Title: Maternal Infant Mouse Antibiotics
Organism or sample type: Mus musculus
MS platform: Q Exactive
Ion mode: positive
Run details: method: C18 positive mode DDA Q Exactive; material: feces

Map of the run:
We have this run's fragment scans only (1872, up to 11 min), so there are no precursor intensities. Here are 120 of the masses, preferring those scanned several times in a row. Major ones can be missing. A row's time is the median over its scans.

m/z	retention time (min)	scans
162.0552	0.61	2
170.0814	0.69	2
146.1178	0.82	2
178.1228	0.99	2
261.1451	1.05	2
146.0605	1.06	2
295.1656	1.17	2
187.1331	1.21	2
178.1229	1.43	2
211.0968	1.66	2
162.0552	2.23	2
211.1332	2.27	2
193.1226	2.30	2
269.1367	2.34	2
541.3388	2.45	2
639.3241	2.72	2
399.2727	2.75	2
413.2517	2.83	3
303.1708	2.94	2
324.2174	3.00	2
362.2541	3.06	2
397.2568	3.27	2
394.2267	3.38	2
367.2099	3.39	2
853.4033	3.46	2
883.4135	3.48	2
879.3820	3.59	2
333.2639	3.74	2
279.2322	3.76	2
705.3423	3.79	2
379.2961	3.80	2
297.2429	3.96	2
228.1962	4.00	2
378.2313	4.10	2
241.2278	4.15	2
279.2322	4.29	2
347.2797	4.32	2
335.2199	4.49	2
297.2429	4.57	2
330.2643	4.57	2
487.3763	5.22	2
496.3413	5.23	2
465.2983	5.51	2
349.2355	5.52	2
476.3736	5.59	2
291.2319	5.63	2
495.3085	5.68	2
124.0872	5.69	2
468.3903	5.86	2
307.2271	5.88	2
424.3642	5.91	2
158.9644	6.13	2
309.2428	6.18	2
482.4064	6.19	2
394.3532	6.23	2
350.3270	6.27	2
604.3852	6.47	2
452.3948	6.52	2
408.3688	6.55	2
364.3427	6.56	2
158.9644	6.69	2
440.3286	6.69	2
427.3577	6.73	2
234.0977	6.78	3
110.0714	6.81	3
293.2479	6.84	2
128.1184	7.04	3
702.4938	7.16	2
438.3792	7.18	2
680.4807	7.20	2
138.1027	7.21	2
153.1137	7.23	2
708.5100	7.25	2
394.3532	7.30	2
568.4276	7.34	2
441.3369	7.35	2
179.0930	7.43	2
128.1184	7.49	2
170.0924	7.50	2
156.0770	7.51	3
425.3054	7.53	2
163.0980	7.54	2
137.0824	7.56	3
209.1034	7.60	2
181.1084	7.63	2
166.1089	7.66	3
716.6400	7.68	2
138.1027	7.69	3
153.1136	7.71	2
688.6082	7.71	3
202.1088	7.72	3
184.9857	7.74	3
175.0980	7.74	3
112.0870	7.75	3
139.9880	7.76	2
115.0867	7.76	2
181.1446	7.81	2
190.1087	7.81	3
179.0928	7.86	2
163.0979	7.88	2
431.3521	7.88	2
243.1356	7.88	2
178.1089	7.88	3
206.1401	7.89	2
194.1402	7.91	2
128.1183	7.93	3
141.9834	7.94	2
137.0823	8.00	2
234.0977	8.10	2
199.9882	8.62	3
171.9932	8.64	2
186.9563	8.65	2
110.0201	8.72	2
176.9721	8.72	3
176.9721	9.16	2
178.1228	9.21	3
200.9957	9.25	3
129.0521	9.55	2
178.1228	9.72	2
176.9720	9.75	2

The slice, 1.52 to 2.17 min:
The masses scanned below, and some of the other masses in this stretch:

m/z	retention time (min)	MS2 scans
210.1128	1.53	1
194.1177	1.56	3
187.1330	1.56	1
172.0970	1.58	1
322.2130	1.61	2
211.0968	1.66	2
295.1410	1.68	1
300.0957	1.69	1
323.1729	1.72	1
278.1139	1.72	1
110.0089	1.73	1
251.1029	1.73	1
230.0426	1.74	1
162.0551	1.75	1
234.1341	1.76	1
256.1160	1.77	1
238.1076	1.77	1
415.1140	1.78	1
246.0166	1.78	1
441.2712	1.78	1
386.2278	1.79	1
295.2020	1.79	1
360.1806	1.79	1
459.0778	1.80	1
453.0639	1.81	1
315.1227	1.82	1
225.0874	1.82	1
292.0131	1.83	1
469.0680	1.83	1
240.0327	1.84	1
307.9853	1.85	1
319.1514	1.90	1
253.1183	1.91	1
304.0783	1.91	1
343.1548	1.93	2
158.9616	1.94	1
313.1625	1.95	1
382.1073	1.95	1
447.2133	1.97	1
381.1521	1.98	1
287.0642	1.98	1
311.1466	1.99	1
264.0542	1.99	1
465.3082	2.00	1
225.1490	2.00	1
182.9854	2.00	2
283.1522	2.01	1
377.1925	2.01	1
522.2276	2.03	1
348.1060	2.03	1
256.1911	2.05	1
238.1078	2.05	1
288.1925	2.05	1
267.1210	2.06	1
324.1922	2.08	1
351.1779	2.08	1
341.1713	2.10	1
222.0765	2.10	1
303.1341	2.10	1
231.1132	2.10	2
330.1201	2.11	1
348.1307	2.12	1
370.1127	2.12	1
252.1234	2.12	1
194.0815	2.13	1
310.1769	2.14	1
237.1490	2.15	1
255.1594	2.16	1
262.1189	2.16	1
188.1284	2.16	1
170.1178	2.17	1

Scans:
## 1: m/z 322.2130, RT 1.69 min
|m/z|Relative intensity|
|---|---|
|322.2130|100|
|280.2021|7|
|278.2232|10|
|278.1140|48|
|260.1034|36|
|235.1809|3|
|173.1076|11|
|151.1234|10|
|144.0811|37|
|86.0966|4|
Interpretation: Ion formula probably C17H28N3O3+. This scan alone may not settle the call.

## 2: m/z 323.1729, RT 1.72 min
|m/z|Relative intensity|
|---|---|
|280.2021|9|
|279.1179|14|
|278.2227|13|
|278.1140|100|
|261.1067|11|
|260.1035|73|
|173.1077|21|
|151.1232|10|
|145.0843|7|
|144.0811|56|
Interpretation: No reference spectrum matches. Formula: undetermined. Mass differences fit C2H7N to 278.1140. Low-mass fragments fit 173.1077 C11H13N2+, 151.1232 C9H15N2+, 144.0811 C10H10N+.

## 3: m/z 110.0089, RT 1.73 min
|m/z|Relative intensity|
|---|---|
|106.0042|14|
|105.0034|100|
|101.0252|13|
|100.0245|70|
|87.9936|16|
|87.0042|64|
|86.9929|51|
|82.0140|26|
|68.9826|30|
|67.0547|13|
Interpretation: Reads as magnesium adduct ion (MgC3H4NO2+).

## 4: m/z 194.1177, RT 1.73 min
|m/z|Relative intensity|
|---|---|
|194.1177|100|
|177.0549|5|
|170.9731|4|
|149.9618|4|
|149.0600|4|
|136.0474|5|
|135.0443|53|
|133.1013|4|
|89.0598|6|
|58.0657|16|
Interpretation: Ion formula probably C11H16NO2+.
Peak assignments:
  58.0657: C3H8N+ loss of C8H8O2
  133.1013: C10H13+ loss of CH3NO2
  135.0443: C8H7O2+ loss of C3H9N
  149.0600: C9H9O2+ loss of C2H7N
  194.1177: precursor
Chance of each structure for C11H16NO2 [M]+:
  0.36 (3-carboxyphenyl)methyl-trimethylazanium, C[N+](C)(C)Cc1cccc(C(=O)O)c1
  0.05 (4-carboxyphenyl)methyl-trimethylazanium, C[N+](C)(C)Cc1ccc(C(=O)O)cc1
  0.59 something else

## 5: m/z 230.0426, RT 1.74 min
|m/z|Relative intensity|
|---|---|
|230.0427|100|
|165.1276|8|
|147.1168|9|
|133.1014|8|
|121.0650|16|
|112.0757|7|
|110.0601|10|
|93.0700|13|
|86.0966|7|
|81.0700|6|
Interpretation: Ion formula C10H9NNaO4+; adduct and structure open. This ion alone may not settle the call.

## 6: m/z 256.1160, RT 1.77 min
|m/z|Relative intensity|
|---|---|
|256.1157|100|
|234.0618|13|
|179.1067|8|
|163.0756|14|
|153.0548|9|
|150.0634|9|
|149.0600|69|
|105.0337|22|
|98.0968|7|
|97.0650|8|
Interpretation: Ion formula probably C10H19NNaO5+. This ion alone may not settle the call.
Peak assignments:
  97.0650: C6H9O+ loss of C4H10NNaO4
  98.0968: C6H12N+ loss of C4H7NaO5
  105.0337: C7H5O+
  149.0600: C9H9O2+
  153.0548: C8H9O3+
  163.0756: C10H11O2+
  256.1157: precursor

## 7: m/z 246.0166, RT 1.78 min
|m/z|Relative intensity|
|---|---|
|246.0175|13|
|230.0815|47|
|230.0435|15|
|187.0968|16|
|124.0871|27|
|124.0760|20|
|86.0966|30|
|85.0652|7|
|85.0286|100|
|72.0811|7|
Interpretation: Ion formula probably C10H9KNO4+. This ion alone may not settle the call.

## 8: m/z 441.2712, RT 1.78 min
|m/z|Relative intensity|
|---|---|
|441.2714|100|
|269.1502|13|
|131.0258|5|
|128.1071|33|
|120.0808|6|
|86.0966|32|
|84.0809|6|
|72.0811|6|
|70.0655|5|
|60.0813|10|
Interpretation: Ion formula probably C21H37N4O6+. This ion alone may not settle the call.
Peak assignments:
  60.0813: C3H10N+
  70.0655: C4H8N+
  72.0811: C4H10N+
  84.0809: C5H10N+
  86.0966: C5H12N+
  120.0808: C8H10N+
  128.1071: C7H14NO+
  269.1502: C13H21N2O4+ loss of C8H16N2O2
  441.2714: precursor

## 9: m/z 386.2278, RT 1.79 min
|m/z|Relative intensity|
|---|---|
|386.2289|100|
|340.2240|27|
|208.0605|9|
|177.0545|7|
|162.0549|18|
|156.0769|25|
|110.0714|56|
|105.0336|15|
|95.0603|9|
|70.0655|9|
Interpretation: Ion formula probably C18H32N3O6+.
Peak assignments:
  70.0655: C4H8N+
  95.0603: C5H7N2+
  105.0336: C7H5O+
  110.0714: C5H8N3+
  156.0769: C6H10N3O2+
  162.0549: C9H8NO2+
  177.0545: C10H9O3+
  208.0605: C10H10NO4+
  340.2240: C17H30N3O4+ loss of CH2O2
  386.2289: precursor

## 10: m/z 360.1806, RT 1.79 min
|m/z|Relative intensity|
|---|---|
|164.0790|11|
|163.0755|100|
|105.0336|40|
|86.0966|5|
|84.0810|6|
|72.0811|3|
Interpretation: [M+NH4]+ of C20H22O5; best candidate, uncertain: Di(propylene glycol) dibenzoate, CC(COCC(C)OC(=O)c1ccccc1)OC(=O)c1ccccc1. Class: Benzene and substituted derivatives.
Peak assignments:
  105.0336: C7H5O+
  163.0755: C10H11O2+ loss of C10H15NO3
Chance of each structure for C20H22O5 [M+NH4]+:
  0.62 Di(propylene glycol) dibenzoate, CC(COCC(C)OC(=O)c1ccccc1)OC(=O)c1ccccc1
  0.14 2-(2-benzoyloxypropoxy)propyl benzoate, CC(COC(=O)c1ccccc1)OCC(C)OC(=O)c1ccccc1
  0.06 2-(1-benzoyloxypropan-2-yloxy)propyl benzoate, CC(COC(=O)c1ccccc1)OC(C)COC(=O)c1ccccc1
  0.04 3-(3-benzoyloxypropoxy)propyl benzoate, O=C(OCCCOCCCOC(=O)c1ccccc1)c1ccccc1
  0.14 something else

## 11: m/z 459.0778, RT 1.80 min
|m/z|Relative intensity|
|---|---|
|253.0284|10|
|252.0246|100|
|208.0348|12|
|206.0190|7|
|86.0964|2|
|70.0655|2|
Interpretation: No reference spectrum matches. Formula candidates: C22H20ClN2O5S+, score 0.26.

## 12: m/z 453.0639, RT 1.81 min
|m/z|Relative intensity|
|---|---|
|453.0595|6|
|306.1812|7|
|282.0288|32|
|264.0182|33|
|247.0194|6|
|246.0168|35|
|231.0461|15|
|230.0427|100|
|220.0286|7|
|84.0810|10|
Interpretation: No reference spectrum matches. Formula candidates: C22H12F3N4O2S+, score 0.14. Low-mass fragments fit 84.0810 C5H10N+.

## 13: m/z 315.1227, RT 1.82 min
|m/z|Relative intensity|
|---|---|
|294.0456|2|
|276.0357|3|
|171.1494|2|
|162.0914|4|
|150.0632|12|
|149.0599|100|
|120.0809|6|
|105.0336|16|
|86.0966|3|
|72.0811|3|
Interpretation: C18H19O5+; most likely C18H18O5 as [M+H]+. No structure assigned. This scan alone may not settle the call.
Peak assignments:
  105.0336: C7H5O+
  149.0599: C9H9O2+ loss of C9H10O3
Chance of each structure for C18H18O5 [M+H]+:
  0.31 Diethylene glycol dibenzoate, O=C(OCCOCCOC(=O)c1ccccc1)c1ccccc1
  0.69 something else

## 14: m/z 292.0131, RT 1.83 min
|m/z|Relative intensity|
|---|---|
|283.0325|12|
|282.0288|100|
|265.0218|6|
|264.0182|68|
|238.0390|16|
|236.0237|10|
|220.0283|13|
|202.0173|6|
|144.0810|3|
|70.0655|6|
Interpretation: Reads as metal adduct ion.

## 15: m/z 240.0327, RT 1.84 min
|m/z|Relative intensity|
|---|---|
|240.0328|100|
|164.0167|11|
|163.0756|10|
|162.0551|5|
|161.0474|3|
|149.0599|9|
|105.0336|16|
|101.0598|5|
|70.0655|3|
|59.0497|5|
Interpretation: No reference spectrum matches. Formula: undetermined. Low-mass fragments fit 70.0655 C4H8N+, 59.0497 C3H7O+. Possible markers: 70.0655 (proline immonium).

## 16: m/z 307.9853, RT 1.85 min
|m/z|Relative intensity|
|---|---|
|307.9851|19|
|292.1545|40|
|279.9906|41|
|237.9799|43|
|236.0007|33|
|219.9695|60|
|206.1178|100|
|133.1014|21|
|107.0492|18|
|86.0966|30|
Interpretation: Reads as metal adduct ion.

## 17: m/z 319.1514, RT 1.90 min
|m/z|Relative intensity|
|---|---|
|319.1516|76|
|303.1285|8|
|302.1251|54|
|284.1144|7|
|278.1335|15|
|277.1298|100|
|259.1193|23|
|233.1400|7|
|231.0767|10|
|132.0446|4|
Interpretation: Ion formula probably C14H19N6O3+.
Peak assignments:
  231.0767: C12H11N2O3+ loss of C2H8N4
  233.1400: C12H17N4O+ loss of C2H2N2O2
  259.1193: C13H15N4O2+ loss of CH4N2O
  277.1298: C13H17N4O3+ loss of CH2N2
  284.1144: C14H14N5O2+ loss of H2O + NH3
  302.1251: C14H16N5O3+ loss of NH3
  319.1516: precursor

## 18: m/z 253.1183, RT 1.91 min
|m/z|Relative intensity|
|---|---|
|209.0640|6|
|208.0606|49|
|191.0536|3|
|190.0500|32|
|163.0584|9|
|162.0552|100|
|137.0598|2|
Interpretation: C12H17N2O4+; most likely C12H13NO4 as [M+NH4]+. No structure assigned.
Peak assignments:
  162.0552: C9H8NO2+ loss of C3H9NO2
  190.0500: C10H8NO3+
  208.0606: C10H10NO4+ loss of C2H7N

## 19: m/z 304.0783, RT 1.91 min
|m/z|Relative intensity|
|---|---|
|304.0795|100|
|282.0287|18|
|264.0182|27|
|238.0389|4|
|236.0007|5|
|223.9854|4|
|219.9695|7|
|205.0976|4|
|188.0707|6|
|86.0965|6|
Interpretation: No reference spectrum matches. Formula: undetermined. Low-mass fragments fit 86.0965 C5H12N+. Possible markers: 86.0965 (leucine or isoleucine immonium).

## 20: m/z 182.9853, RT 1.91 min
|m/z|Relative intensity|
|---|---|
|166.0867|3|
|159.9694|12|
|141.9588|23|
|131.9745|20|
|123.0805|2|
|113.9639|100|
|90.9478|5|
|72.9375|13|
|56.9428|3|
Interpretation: Reads as inorganic or metal-containing ion.

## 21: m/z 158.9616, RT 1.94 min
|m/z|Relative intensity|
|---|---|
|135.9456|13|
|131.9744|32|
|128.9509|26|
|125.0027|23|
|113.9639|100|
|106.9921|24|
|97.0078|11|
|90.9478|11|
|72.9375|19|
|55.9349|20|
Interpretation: Reads as salt cluster ion.

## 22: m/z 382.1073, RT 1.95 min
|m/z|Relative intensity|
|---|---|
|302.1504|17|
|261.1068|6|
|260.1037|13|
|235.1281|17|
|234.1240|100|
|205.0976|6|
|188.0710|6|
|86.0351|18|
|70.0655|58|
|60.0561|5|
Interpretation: C16H20N3O6S+; most likely C16H19N3O6S as [M+H]+. No structure assigned. Class: Carboxylic acids and derivatives.
Peak assignments:
  70.0655: C4H8N+
  188.0710: C11H10NO2+ loss of C5H10N2O4S
  205.0976: C11H13N2O2+ loss of C5H7NO4S
  234.1240: C12H16N3O2+ loss of C4H4O4S
  260.1037: C13H14N3O3+ loss of C3H6O3S
  302.1504: C16H20N3O3+ loss of SO3
Chance of each structure for C16H19N3O6S [M+H]+:
  0.13 O=C(O)C(Cc1cn(S(=O)(=O)O)c2ccccc12)NC(=O)C1CCCN1 (in silico)
  0.87 something else

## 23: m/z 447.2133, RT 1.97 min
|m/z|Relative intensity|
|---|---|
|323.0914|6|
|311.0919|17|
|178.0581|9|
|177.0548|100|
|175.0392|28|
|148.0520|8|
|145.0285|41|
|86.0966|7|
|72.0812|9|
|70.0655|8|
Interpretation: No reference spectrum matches. Formula candidates: C23H31N2O7+, score 0.46. Low-mass fragments fit 86.0966 C5H12N+, 72.0812 C4H10N+, 70.0655 C4H8N+.

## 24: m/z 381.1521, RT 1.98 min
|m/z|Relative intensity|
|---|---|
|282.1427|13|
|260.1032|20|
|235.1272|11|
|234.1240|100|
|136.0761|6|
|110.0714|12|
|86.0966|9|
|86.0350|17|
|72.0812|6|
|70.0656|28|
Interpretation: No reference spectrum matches. Formula candidates: C15H21N6O6+, score 0.41. Low-mass fragments fit 136.0761 C8H10NO+, 110.0714 C5H8N3+, 86.0966 C5H12N+, 72.0812 C4H10N+, 70.0656 C4H8N+. Possible markers: 70.0656 (proline immonium).

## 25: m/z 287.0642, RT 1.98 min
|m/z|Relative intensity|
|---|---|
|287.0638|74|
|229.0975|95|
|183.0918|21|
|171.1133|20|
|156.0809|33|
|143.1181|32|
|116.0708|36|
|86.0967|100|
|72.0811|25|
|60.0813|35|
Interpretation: Ion formula probably C12H12N2NaO5+. This ion alone may not settle the call.

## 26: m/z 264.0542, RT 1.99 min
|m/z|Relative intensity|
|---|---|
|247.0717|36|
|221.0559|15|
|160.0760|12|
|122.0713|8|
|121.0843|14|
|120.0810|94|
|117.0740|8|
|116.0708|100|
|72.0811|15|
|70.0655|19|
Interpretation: Ion formula probably C9H14NO6S+. This ion alone may not settle the call.

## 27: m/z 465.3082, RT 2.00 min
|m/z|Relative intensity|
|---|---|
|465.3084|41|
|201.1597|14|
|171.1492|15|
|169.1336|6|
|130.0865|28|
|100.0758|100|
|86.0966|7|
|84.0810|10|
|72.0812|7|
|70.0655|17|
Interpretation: C24H41N4O5+; most likely C24H40N4O5 as [M+H]+. No structure assigned.
Peak assignments:
  70.0655: C4H8N+
  72.0812: C4H10N+
  84.0810: C5H10N+
  86.0966: C5H12N+
  100.0758: C5H10NO+
  130.0865: C6H12NO2+
  169.1336: C9H17N2O+
  171.1492: C9H19N2O+
  201.1597: C10H21N2O2+
  465.3084: precursor
Chance of each structure for C24H40N4O5 [M+H]+:
  0.11 CC(=O)NCCCNCCCCN(CCCNC(=O)C(C)O)C(=O)CCc1ccc(O)cc1 (in silico)
  0.89 something else

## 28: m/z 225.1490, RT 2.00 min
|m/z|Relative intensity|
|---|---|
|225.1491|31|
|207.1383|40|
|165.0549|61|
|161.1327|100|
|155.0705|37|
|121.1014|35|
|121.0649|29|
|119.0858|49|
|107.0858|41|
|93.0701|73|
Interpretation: C13H21O3+; most likely C13H20O3 as [M+H]+. No structure assigned.
Peak assignments:
  93.0701: C7H9+ loss of C6H12O3
  107.0858: C8H11+ loss of C5H10O3
  119.0858: C9H11+ loss of C4H10O3
  121.0649: C8H9O+ loss of C5H12O2
  121.1014: C9H13+ loss of C4H8O3
  155.0705: C8H11O3+ loss of C5H10
  161.1327: C12H17+ loss of CH2O2 + H2O
  207.1383: C13H19O2+ loss of H2O
  225.1491: precursor

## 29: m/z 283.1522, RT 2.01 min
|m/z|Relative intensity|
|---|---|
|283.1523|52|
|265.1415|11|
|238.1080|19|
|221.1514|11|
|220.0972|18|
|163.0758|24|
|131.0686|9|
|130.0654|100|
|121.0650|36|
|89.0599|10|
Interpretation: Ion formula probably C13H24NaO5+. This scan alone may not settle the call.

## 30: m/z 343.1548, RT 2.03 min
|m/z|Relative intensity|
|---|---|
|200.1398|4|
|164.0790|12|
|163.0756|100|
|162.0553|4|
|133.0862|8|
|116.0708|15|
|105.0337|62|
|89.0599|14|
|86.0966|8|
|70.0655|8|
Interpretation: [M+H]+ of C20H22O5; probably Di(propylene glycol) dibenzoate, CC(COCC(C)OC(=O)c1ccccc1)OC(=O)c1ccccc1 or a near isomer. This scan alone may not settle the call.
Peak assignments:
  105.0337: C7H5O+
  163.0756: C10H11O2+ loss of C10H12O3
Chance of each structure for C20H22O5 [M+H]+:
  0.43 Di(propylene glycol) dibenzoate, CC(COCC(C)OC(=O)c1ccccc1)OC(=O)c1ccccc1
  0.14 2-(2-benzoyloxypropoxy)propyl benzoate, CC(COC(=O)c1ccccc1)OCC(C)OC(=O)c1ccccc1
  0.07 3-(3-benzoyloxypropoxy)propyl benzoate, O=C(OCCCOCCCOC(=O)c1ccccc1)c1ccccc1
  0.04 2-(1-benzoyloxypropan-2-yloxy)propyl benzoate, CC(COC(=O)c1ccccc1)OC(C)COC(=O)c1ccccc1
  0.32 something else

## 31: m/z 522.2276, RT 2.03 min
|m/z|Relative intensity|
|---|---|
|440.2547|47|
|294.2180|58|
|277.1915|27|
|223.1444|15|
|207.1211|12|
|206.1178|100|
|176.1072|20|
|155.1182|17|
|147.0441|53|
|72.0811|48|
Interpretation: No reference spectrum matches. Formula candidates: C25H36N3O7S+, score 0.41. Low-mass fragments fit 155.1182 C8H15N2O+, 72.0811 C4H10N+.

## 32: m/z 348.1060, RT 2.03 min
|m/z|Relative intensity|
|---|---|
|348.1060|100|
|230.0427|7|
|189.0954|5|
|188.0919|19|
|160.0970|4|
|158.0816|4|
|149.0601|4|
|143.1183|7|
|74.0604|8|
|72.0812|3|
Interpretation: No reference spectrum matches. Formula: undetermined. Low-mass fragments fit 160.0970 C7H14NO3+, 158.0816 C7H12NO3+, 143.1183 C7H15N2O+, 74.0604 C3H8NO+, 72.0812 C4H10N+.

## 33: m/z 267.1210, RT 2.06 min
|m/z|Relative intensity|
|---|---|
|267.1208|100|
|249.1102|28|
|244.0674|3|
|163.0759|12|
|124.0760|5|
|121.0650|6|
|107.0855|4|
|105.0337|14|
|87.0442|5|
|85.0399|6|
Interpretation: Ion formula probably C12H20NaO5+. This ion alone may not settle the call.
Peak assignments:
  87.0442: C4H7O2+ loss of C8H13NaO3
  105.0337: C7H5O+
  107.0855: C8H11+ loss of C4H9NaO5
  121.0650: C8H9O+
  163.0759: C10H11O2+
  249.1102: C12H18NaO4+ loss of H2O
  267.1208: precursor

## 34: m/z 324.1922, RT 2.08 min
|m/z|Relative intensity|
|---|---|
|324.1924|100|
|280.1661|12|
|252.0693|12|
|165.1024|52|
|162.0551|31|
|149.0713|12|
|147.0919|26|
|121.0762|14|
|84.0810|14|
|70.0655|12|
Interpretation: Ion formula probably C16H26N3O4+.
Peak assignments:
  70.0655: C4H8N+
  84.0810: C5H10N+
  121.0762: C7H9N2+
  147.0919: C9H11N2+ loss of C7H15NO4
  149.0713: C8H9N2O+ loss of C8H17NO3
  162.0551: C9H8NO2+ loss of C7H18N2O2
  165.1024: C9H13N2O+ loss of C7H13NO3
  280.1661: C14H22N3O3+ loss of C2H4O
  324.1924: precursor

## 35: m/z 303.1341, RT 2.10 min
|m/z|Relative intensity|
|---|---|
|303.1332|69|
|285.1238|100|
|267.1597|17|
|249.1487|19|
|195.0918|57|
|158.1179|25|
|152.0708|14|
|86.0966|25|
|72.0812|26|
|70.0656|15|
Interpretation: Ion formula probably C16H19N2O4+.
Peak assignments:
  70.0656: C4H8N+
  72.0812: C4H10N+
  86.0966: C5H12N+
  152.0708: C8H10NO2+ loss of C8H9NO2
  195.0918: C13H11N2+ loss of C3H8O4
  285.1238: C16H17N2O3+ loss of H2O
  303.1332: precursor

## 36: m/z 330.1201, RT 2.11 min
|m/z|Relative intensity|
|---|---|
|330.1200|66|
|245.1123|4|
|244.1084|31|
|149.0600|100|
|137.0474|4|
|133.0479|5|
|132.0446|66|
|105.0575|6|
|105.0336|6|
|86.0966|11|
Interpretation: Ion formula probably C15H16N5O4+.
Peak assignments:
  105.0336: C7H5O+
  132.0446: C8H6NO+ loss of C7H10N4O3
  149.0600: C9H9O2+ loss of C6H7N5O2
  244.1084: C13H14N3O2+ loss of C2H2N2O2
  330.1200: precursor

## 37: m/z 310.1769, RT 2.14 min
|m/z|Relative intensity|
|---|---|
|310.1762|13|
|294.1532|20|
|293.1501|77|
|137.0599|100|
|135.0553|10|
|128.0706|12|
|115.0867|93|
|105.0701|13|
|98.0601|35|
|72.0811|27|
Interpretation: C15H24N3O4+; most likely C15H23N3O4 as [M+H]+. No structure assigned.
Peak assignments:
  72.0811: C4H10N+
  98.0601: C5H8NO+
  105.0701: C8H9+
  115.0867: C5H11N2O+ loss of C10H13NO3
  128.0706: C6H10NO2+ loss of C9H14N2O2
  135.0553: C7H7N2O+ loss of C8H17NO3
  137.0599: C8H9O2+ loss of C7H15N3O2
  293.1501: C15H21N2O4+ loss of NH3
  310.1762: precursor
Chance of each structure for C15H23N3O4 [M+H]+:
  0.12 COc1cc(CCC(=O)NCCCCNC(N)=O)ccc1O (in silico)
  0.88 something else

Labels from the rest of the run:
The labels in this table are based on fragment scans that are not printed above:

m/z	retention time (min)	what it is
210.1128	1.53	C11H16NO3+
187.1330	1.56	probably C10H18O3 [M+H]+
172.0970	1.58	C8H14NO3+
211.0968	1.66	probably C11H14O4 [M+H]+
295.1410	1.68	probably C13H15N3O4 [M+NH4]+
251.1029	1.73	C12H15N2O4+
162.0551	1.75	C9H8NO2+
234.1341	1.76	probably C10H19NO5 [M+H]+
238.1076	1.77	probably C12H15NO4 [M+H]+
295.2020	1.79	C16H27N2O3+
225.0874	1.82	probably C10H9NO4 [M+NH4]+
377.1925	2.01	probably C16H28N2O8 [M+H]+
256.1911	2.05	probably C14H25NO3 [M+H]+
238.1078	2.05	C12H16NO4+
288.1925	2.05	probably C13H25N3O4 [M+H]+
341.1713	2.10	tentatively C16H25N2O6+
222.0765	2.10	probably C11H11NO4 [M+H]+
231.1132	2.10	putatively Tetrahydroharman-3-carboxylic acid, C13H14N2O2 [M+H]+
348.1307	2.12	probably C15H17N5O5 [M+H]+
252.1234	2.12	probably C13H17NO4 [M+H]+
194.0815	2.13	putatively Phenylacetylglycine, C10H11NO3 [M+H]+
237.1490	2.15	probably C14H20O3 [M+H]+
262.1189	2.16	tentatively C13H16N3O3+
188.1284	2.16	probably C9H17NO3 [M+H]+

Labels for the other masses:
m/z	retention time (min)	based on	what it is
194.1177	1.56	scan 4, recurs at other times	tentatively C11H16NO2+ (perhaps background, or a peak's tail)
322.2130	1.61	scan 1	tentatively C17H28N3O3+
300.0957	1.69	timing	probably [M+Na]+ of the molecule that gives 295.1410 (C13H15N3O4)
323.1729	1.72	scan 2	unknown
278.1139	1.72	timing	probably [M+H]+ of the molecule that gives 295.1410 (C13H15N3O4)
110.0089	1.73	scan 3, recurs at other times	probably a magnesium adduct ion (perhaps background, or a peak's tail)
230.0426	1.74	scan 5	probably C10H9NNaO4+
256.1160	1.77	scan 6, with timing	probably [M+Na]+ of the molecule that gives 234.1341 (C10H19NO5)
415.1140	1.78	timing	probably [2M+H]+ of the molecule that gives 225.0874 (C10H9NO4)
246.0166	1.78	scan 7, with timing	probably [M+K]+ of the molecule that gives 225.0874 (C10H9NO4)
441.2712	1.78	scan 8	tentatively C21H37N4O6+
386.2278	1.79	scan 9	tentatively C18H32N3O6+
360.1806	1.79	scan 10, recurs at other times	tentatively Di(propylene glycol) dibenzoate, C20H22O5 [M+NH4]+, usually a lab contaminant (perhaps background, or a peak's tail)
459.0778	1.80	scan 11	unknown
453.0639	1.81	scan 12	unknown
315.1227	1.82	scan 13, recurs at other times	probably C18H18O5 [M+H]+ (perhaps background, or a peak's tail)
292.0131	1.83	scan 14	probably a metal adduct ion
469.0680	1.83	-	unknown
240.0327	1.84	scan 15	unknown
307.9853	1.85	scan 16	probably a metal adduct ion
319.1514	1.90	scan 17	tentatively C14H19N6O3+
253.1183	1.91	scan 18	probably C12H13NO4 [M+NH4]+
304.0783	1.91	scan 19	unknown
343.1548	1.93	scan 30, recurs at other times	likely Di(propylene glycol) dibenzoate or an isomer, C20H22O5 [M+H]+, usually a lab contaminant (perhaps background, or a peak's tail)
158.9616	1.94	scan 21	probably a salt cluster ion
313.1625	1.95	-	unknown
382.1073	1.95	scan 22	probably C16H19N3O6S [M+H]+
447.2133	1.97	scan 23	unknown
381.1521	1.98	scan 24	unknown
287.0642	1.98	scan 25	tentatively C12H12N2NaO5+
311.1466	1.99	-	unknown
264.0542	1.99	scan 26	tentatively C9H14NO6S+
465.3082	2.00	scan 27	probably C24H40N4O5 [M+H]+
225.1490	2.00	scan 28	probably C13H20O3 [M+H]+
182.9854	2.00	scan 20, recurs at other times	probably an inorganic or metal-containing ion (perhaps background, or a peak's tail)
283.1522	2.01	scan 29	tentatively C13H24NaO5+
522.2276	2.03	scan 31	unknown
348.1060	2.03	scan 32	unknown
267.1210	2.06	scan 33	tentatively C12H20NaO5+
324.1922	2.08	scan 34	tentatively C16H26N3O4+
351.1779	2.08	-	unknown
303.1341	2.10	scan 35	tentatively C16H19N2O4+
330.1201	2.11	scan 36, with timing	probably [M+H-H2O]+ of the molecule that gives 348.1307 (C15H17N5O5)
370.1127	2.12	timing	probably [M+Na]+ of the molecule that gives 348.1307 (C15H17N5O5)
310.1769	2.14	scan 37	probably C15H23N3O4 [M+H]+
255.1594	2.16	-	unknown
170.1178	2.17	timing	probably [M+H-H2O]+ of the molecule that gives 188.1284 (C9H17NO3)

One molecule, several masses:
- At 1.68 min, 3 masses probably come from one molecule, C13H15N3O4: 295.1410 [M+NH4]+, 278.1139 [M+H]+ and 300.0957 [M+Na]+.
- At 1.76 min, 2 masses probably come from one molecule, C10H19NO5: 234.1341 [M+H]+ and 256.1160 [M+Na]+.
- At 1.82 min, 3 masses probably come from one molecule, C10H9NO4: 225.0874 [M+NH4]+, 246.0166 [M+K]+ and 415.1140 [2M+H]+.
- At 2.12 min, 3 masses probably come from one molecule, C15H17N5O5: 348.1307 [M+H]+, 370.1127 [M+Na]+ and 330.1201 [M+H-H2O]+.
- At 2.16 min, 2 masses probably come from one molecule, C9H17NO3: 188.1284 [M+H]+ and 170.1178 [M+H-H2O]+.